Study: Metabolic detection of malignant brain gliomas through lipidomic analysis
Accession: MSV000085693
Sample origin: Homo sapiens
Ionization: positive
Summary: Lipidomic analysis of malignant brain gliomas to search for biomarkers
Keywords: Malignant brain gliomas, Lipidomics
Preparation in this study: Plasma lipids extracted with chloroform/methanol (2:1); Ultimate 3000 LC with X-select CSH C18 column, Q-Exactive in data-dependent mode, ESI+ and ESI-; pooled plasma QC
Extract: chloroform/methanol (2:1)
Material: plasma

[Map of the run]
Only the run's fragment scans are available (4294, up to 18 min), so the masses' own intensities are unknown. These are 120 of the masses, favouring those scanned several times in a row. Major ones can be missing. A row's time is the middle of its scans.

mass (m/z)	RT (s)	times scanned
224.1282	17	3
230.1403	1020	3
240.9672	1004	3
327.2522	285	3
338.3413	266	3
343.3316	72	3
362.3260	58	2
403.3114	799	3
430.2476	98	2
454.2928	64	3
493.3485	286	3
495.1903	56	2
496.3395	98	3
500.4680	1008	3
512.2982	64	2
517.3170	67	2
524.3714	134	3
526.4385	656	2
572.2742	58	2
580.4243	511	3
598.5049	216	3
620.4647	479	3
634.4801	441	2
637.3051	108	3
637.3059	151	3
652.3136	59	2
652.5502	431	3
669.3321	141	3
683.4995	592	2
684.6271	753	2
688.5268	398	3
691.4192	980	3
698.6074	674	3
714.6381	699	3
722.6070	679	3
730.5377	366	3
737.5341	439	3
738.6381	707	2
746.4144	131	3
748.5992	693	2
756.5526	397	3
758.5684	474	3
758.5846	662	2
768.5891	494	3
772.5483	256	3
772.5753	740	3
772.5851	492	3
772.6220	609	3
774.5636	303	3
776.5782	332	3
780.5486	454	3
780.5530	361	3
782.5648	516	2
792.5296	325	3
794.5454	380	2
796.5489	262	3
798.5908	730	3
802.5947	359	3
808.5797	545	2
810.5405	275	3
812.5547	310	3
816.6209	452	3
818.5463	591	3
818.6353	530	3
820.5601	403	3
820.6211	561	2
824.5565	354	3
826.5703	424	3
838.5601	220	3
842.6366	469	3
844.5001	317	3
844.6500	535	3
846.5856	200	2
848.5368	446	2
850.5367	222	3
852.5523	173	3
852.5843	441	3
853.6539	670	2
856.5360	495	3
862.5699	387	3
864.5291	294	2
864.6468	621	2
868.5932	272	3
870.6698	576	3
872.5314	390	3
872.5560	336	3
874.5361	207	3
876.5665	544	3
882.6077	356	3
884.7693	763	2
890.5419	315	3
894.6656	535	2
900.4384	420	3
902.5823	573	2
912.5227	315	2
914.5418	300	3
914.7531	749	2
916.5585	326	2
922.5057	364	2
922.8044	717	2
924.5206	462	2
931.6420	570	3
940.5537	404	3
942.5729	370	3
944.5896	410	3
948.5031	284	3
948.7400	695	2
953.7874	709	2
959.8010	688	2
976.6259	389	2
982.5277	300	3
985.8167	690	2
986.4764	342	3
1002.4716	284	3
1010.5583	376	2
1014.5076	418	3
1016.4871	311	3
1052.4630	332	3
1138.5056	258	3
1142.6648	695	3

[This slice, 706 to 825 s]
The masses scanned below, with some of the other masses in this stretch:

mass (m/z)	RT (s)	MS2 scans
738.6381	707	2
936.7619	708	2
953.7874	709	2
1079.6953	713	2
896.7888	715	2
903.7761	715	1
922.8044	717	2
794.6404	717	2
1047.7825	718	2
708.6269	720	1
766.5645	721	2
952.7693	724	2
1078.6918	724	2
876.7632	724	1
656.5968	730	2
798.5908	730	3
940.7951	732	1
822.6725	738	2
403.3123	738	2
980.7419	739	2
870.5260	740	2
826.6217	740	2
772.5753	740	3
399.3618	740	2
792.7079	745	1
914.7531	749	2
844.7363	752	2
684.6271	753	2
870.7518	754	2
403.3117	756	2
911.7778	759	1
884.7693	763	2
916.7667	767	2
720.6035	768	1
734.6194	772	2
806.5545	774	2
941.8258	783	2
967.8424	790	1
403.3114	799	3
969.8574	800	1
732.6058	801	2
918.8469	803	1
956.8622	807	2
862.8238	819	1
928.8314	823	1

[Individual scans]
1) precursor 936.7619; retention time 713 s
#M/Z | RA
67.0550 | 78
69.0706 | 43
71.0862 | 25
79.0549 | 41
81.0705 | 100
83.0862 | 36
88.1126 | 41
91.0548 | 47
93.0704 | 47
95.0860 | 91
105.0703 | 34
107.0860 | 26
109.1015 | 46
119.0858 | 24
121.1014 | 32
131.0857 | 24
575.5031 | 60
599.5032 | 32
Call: Composition C57H103NNaO7+; not identified further. This ion alone may not settle the call.
Assigned peaks: m/z 67.0550 C5H7+; m/z 69.0706 C5H9+; m/z 71.0862 C5H11+; m/z 79.0549 C6H7+; m/z 81.0705 C6H9+; m/z 83.0862 C6H11+; m/z 88.1126 C5H14N+; m/z 91.0548 C7H7+; m/z 93.0704 C7H9+; m/z 95.0860 C7H11+; m/z 105.0703 C8H9+; m/z 107.0860 C8H11+; m/z 109.1015 C8H13+; m/z 119.0858 C9H11+; m/z 121.1014 C9H13+; m/z 131.0857 C10H11+

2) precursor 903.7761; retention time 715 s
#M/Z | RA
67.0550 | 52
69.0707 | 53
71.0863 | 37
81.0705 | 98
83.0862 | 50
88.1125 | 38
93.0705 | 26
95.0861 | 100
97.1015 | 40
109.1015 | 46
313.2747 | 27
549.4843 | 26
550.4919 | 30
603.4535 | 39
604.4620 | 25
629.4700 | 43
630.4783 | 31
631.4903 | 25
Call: Composition C55H103N2O7+; not identified further. This ion alone may not settle the call.
Assigned peaks: m/z 67.0550 C5H7+; m/z 69.0707 C5H9+; m/z 71.0863 C5H11+; m/z 81.0705 C6H9+; m/z 83.0862 C6H11+; m/z 88.1125 C5H14N+; m/z 93.0705 C7H9+; m/z 95.0861 C7H11+; m/z 97.1015 C7H13+; m/z 109.1015 C8H13+; m/z 313.2747 C19H37O3+; m/z 549.4843 C30H65N2O6+; m/z 603.4535 C36H61NO6+•; m/z 604.4620 C36H62NO6+

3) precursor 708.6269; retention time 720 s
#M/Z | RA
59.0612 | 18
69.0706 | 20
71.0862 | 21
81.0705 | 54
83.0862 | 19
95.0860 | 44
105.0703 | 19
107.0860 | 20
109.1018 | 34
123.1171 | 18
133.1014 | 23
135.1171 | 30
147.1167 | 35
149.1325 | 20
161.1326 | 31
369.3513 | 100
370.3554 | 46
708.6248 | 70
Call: Small ions: 161.1326 C12H17+, 135.1171 C10H15+, 133.1014 C10H13+, 123.1171 C9H15+, 109.1018 C8H13+, 107.0860 C8H11+, 105.0703 C8H9+, 95.0860 C7H11+, 83.0862 C6H11+, 81.0705 C6H9+, 71.0862 C5H11+, 69.0706 C5H9+, 59.0612 C2H7N2+. Formula: undetermined. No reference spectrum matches.

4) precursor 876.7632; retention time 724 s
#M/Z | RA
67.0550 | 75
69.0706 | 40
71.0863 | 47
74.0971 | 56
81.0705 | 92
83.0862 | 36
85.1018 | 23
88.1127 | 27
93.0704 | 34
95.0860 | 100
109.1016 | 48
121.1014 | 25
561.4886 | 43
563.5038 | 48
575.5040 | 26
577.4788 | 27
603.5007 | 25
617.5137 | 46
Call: Composition C54H102NO7+; not identified further.
Assigned peaks: m/z 67.0550 C5H7+; m/z 69.0706 C5H9+; m/z 71.0863 C5H11+; m/z 81.0705 C6H9+; m/z 83.0862 C6H11+; m/z 85.1018 C6H13+; m/z 93.0704 C7H9+; m/z 95.0860 C7H11+; m/z 109.1016 C8H13+; m/z 121.1014 C9H13+; m/z 561.4886 C36H65O4+; m/z 563.5038 C36H67O4+; m/z 575.5040 C37H67O4+; m/z 603.5007 C38H67O5+; m/z 617.5137 C39H69O5+

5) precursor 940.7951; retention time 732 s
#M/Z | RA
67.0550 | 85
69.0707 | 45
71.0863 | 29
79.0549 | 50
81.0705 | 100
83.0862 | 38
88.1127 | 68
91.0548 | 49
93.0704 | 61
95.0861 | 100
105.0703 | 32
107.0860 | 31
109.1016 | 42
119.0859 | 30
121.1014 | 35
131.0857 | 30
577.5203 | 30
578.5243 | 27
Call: Composition C57H107NNaO7+; not identified further. This ion alone may not settle the call.
Assigned peaks: m/z 67.0550 C5H7+; m/z 69.0707 C5H9+; m/z 71.0863 C5H11+; m/z 79.0549 C6H7+; m/z 81.0705 C6H9+; m/z 83.0862 C6H11+; m/z 88.1127 C5H14N+; m/z 91.0548 C7H7+; m/z 93.0704 C7H9+; m/z 95.0861 C7H11+; m/z 105.0703 C8H9+; m/z 107.0860 C8H11+; m/z 109.1016 C8H13+; m/z 119.0859 C9H11+; m/z 121.1014 C9H13+; m/z 131.0857 C10H11+

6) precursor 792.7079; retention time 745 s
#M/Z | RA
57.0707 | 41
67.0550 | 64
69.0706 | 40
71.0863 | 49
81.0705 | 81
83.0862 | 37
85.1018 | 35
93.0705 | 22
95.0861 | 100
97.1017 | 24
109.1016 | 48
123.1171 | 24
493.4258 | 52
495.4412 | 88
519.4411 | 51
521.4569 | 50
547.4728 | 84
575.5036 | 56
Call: Composition C49H94NO6+; not identified further. Likely class: Glycerolipids.
Assigned peaks: m/z 57.0707 C4H9+; m/z 67.0550 C5H7+; m/z 69.0706 C5H9+; m/z 71.0863 C5H11+; m/z 81.0705 C6H9+; m/z 83.0862 C6H11+; m/z 85.1018 C6H13+; m/z 93.0705 C7H9+; m/z 95.0861 C7H11+; m/z 97.1017 C7H13+; m/z 109.1016 C8H13+; m/z 123.1171 C9H15+; m/z 493.4258 C31H57O4+; m/z 495.4412 C31H59O4+; m/z 519.4411 C33H59O4+; m/z 521.4569 C33H61O4+; m/z 547.4728 C35H63O4+; m/z 575.5036 C37H67O4+

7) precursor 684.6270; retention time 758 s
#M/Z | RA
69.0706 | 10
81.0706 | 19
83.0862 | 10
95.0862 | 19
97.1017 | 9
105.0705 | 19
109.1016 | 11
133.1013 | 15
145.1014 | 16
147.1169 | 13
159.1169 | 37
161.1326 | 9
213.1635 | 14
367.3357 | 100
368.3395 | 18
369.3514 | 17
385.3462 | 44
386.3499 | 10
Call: C45H82NO3+; most likely C45H78O3 as [M+NH4]+. No structure assigned. Likely class: Steroids and steroid derivatives.
Assigned peaks: m/z 69.0706 C5H9+; m/z 81.0706 C6H9+; m/z 83.0862 C6H11+; m/z 95.0862 C7H11+; m/z 97.1017 C7H13+; m/z 105.0705 C8H9+; m/z 109.1016 C8H13+; m/z 133.1013 C10H13+; m/z 145.1014 C11H13+; m/z 147.1169 C11H15+; m/z 159.1169 C12H15+; m/z 161.1326 C12H17+; m/z 213.1635 C16H21+; m/z 367.3357 C27H43+; m/z 369.3514 C27H45+; m/z 385.3462 C27H45O+
Ranked candidates for C45H78O3 [M+NH4]+: CCCCCCCCC=CCCCCCCCC(=O)OC1C=C2CC(O)CCC2(C)C2CCC3(C)C(C(C)CCCC(C)C)CCC3C12 (0.05); CCCCCCCCC=CCCCCCCCC(=O)OC1CC(O)CC2=CCC3C4CCC(C(C)CCCC(C)C)C4(C)CCC3C21C (0.04); CCCCCCCCC=CCCCCCCCC(=O)OC1CCC2(C)C(=CC(O)C3C2CCC2(C)C(C(C)CCCC(C)C)CCC32)C1 (0.04); other (0.87)

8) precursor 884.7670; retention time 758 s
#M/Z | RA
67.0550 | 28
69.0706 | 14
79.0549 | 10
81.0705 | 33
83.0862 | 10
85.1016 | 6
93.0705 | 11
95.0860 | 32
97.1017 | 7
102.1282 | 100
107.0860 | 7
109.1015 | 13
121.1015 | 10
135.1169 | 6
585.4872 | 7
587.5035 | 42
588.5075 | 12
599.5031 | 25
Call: Composition C56H102NO6+; not identified further. Likely class: Glycerolipids.
Assigned peaks: m/z 67.0550 C5H7+; m/z 69.0706 C5H9+; m/z 79.0549 C6H7+; m/z 81.0705 C6H9+; m/z 83.0862 C6H11+; m/z 85.1016 C6H13+; m/z 93.0705 C7H9+; m/z 95.0860 C7H11+; m/z 97.1017 C7H13+; m/z 107.0860 C8H11+; m/z 109.1015 C8H13+; m/z 121.1015 C9H13+; m/z 135.1169 C10H15+; m/z 585.4872 C38H65O4+; m/z 587.5035 C38H67O4+; m/z 599.5031 C39H67O4+

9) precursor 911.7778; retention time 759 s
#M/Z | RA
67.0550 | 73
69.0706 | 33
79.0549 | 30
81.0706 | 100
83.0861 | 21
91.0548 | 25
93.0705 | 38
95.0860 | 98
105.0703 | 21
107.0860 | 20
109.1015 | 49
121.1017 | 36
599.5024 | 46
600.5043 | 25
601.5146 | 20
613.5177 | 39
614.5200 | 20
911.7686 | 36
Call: Composition C57H103N2O6+; not identified further. This ion alone may not settle the call.
Assigned peaks: m/z 67.0550 C5H7+; m/z 69.0706 C5H9+; m/z 79.0549 C6H7+; m/z 81.0706 C6H9+; m/z 83.0861 C6H11+; m/z 91.0548 C7H7+; m/z 93.0705 C7H9+; m/z 95.0860 C7H11+; m/z 105.0703 C8H9+; m/z 107.0860 C8H11+; m/z 109.1015 C8H13+; m/z 121.1017 C9H13+; m/z 600.5043 C38H66NO4+; m/z 601.5146 C34H69N2O6+

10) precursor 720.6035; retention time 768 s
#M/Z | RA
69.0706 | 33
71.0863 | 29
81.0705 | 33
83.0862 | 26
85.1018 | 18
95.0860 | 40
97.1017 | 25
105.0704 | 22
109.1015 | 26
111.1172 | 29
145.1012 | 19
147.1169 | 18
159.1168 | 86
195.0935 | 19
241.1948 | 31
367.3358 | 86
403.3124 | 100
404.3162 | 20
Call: Small ions: 147.1169 C11H15+, 111.1172 C8H15+, 109.1015 C8H13+, 105.0704 C8H9+, 97.1017 C7H13+, 95.0860 C7H11+, 85.1018 C6H13+, 83.0862 C6H11+, 81.0705 C6H9+, 71.0863 C5H11+, 69.0706 C5H9+. Tentative formulas, best first: C44H83NO4P+, score 0.14. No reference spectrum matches.

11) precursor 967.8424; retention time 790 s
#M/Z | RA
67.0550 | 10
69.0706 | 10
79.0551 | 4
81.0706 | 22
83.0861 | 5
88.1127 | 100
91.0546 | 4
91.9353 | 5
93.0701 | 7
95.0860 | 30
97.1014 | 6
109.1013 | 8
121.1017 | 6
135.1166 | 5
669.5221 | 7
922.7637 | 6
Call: Composition C61H111N2O6+; not identified further. This ion alone may not settle the call.
Assigned peaks: m/z 67.0550 C5H7+; m/z 69.0706 C5H9+; m/z 79.0551 C6H7+; m/z 81.0706 C6H9+; m/z 83.0861 C6H11+; m/z 88.1127 C5H14N+; m/z 91.0546 C7H7+; m/z 93.0701 C7H9+; m/z 95.0860 C7H11+; m/z 97.1014 C7H13+; m/z 109.1013 C8H13+; m/z 121.1017 C9H13+; m/z 135.1166 C10H15+; m/z 669.5221 C41H69N2O5+

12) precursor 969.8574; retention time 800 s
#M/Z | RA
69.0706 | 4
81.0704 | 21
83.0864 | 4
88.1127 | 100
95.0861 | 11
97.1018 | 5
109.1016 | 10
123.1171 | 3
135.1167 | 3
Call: Composition C61H113N2O6+; not identified further. This ion alone may not settle the call.
Assigned peaks: m/z 81.0704 C6H9+; m/z 88.1127 C5H14N+; m/z 95.0861 C7H11+; m/z 97.1018 C7H13+; m/z 109.1016 C8H13+

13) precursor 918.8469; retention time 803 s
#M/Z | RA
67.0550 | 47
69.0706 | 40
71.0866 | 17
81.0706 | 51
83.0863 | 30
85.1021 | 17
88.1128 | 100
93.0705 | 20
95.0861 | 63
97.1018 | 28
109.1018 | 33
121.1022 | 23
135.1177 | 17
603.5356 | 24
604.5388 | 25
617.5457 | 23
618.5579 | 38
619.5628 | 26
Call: Composition C58H112NO6+; not identified further. Likely class: Glycerolipids.
Assigned peaks: m/z 67.0550 C5H7+; m/z 69.0706 C5H9+; m/z 71.0866 C5H11+; m/z 81.0706 C6H9+; m/z 83.0863 C6H11+; m/z 85.1021 C6H13+; m/z 93.0705 C7H9+; m/z 95.0861 C7H11+; m/z 97.1018 C7H13+; m/z 109.1018 C8H13+; m/z 121.1022 C9H13+; m/z 135.1177 C10H15+; m/z 603.5356 C39H71O4+; m/z 618.5579 C40H74O4+•

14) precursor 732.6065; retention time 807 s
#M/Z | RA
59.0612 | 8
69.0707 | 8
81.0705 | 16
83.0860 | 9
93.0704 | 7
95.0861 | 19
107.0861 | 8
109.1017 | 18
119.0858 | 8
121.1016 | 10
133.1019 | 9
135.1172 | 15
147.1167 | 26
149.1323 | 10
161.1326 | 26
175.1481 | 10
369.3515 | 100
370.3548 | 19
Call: Composition C47H83KNO2+; not identified further. This ion alone may not settle the call.
Assigned peaks: m/z 69.0707 C5H9+; m/z 81.0705 C6H9+; m/z 83.0860 C6H11+; m/z 93.0704 C7H9+; m/z 95.0861 C7H11+; m/z 107.0861 C8H11+; m/z 109.1017 C8H13+; m/z 119.0858 C9H11+; m/z 121.1016 C9H13+; m/z 133.1019 C10H13+; m/z 135.1172 C10H15+; m/z 147.1167 C11H15+; m/z 149.1323 C11H17+; m/z 161.1326 C12H17+; m/z 175.1481 C13H19+; m/z 369.3515 C27H45+

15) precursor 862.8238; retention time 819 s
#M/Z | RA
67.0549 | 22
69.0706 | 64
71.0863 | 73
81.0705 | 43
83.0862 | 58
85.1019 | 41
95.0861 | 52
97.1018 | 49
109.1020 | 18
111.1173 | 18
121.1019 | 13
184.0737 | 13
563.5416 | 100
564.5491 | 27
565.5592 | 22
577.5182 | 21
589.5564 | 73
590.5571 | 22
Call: Composition C55H108NO5+; not identified further. Likely class: Glycerolipids.
Assigned peaks: m/z 67.0549 C5H7+; m/z 69.0706 C5H9+; m/z 71.0863 C5H11+; m/z 81.0705 C6H9+; m/z 83.0862 C6H11+; m/z 85.1019 C6H13+; m/z 95.0861 C7H11+; m/z 97.1018 C7H13+; m/z 109.1020 C8H13+; m/z 111.1173 C8H15+; m/z 121.1019 C9H13+; m/z 563.5416 C37H71O3+; m/z 565.5592 C37H73O3+; m/z 577.5182 C37H69O4+; m/z 589.5564 C39H73O3+

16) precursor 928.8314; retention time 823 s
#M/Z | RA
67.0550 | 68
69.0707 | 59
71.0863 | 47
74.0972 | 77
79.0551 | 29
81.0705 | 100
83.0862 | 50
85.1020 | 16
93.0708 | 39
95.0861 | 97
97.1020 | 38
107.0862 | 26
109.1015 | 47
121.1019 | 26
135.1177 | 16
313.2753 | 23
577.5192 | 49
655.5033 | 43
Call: Composition C57H111NNaO6+; not identified further. This ion alone may not settle the call.
Assigned peaks: m/z 67.0550 C5H7+; m/z 69.0707 C5H9+; m/z 71.0863 C5H11+; m/z 74.0972 C4H12N+; m/z 79.0551 C6H7+; m/z 81.0705 C6H9+; m/z 83.0862 C6H11+; m/z 85.1020 C6H13+; m/z 93.0708 C7H9+; m/z 95.0861 C7H11+; m/z 97.1020 C7H13+; m/z 107.0862 C8H11+; m/z 109.1015 C8H13+; m/z 121.1019 C9H13+; m/z 135.1177 C10H15+; m/z 313.2753 C19H37O3+

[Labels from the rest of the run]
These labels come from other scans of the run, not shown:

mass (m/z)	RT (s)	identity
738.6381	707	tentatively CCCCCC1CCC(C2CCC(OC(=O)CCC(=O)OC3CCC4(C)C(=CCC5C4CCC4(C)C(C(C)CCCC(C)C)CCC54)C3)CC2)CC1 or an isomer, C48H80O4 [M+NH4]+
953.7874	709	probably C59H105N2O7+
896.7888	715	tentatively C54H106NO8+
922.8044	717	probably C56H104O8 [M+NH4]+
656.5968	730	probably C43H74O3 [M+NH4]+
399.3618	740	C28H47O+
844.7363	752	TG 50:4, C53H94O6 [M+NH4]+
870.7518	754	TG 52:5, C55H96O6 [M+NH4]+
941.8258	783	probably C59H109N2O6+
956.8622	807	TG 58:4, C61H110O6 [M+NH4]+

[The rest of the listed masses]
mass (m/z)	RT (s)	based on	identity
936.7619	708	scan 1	probably C57H103NNaO7+
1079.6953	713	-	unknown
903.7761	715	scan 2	probably C55H103N2O7+
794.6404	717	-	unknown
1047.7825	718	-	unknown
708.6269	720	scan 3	unknown
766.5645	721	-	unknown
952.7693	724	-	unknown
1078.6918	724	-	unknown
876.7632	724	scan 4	C54H102NO7+
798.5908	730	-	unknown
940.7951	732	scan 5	probably C57H107NNaO7+
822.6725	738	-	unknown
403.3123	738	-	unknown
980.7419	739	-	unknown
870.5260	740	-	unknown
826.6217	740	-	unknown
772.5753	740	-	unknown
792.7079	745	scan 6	C49H94NO6+
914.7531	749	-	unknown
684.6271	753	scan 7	probably C45H78O3 [M+NH4]+
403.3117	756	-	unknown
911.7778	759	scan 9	probably C57H103N2O6+
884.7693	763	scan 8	C56H102NO6+
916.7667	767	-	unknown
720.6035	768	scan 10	unknown
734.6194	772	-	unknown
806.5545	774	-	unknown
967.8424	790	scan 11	probably C61H111N2O6+
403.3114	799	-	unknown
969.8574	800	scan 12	probably C61H113N2O6+
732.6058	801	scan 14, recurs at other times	probably C47H83KNO2+ (perhaps background, or a peak's tail)
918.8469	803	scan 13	C58H112NO6+
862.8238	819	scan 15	C55H108NO5+
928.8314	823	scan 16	probably C57H111NNaO6+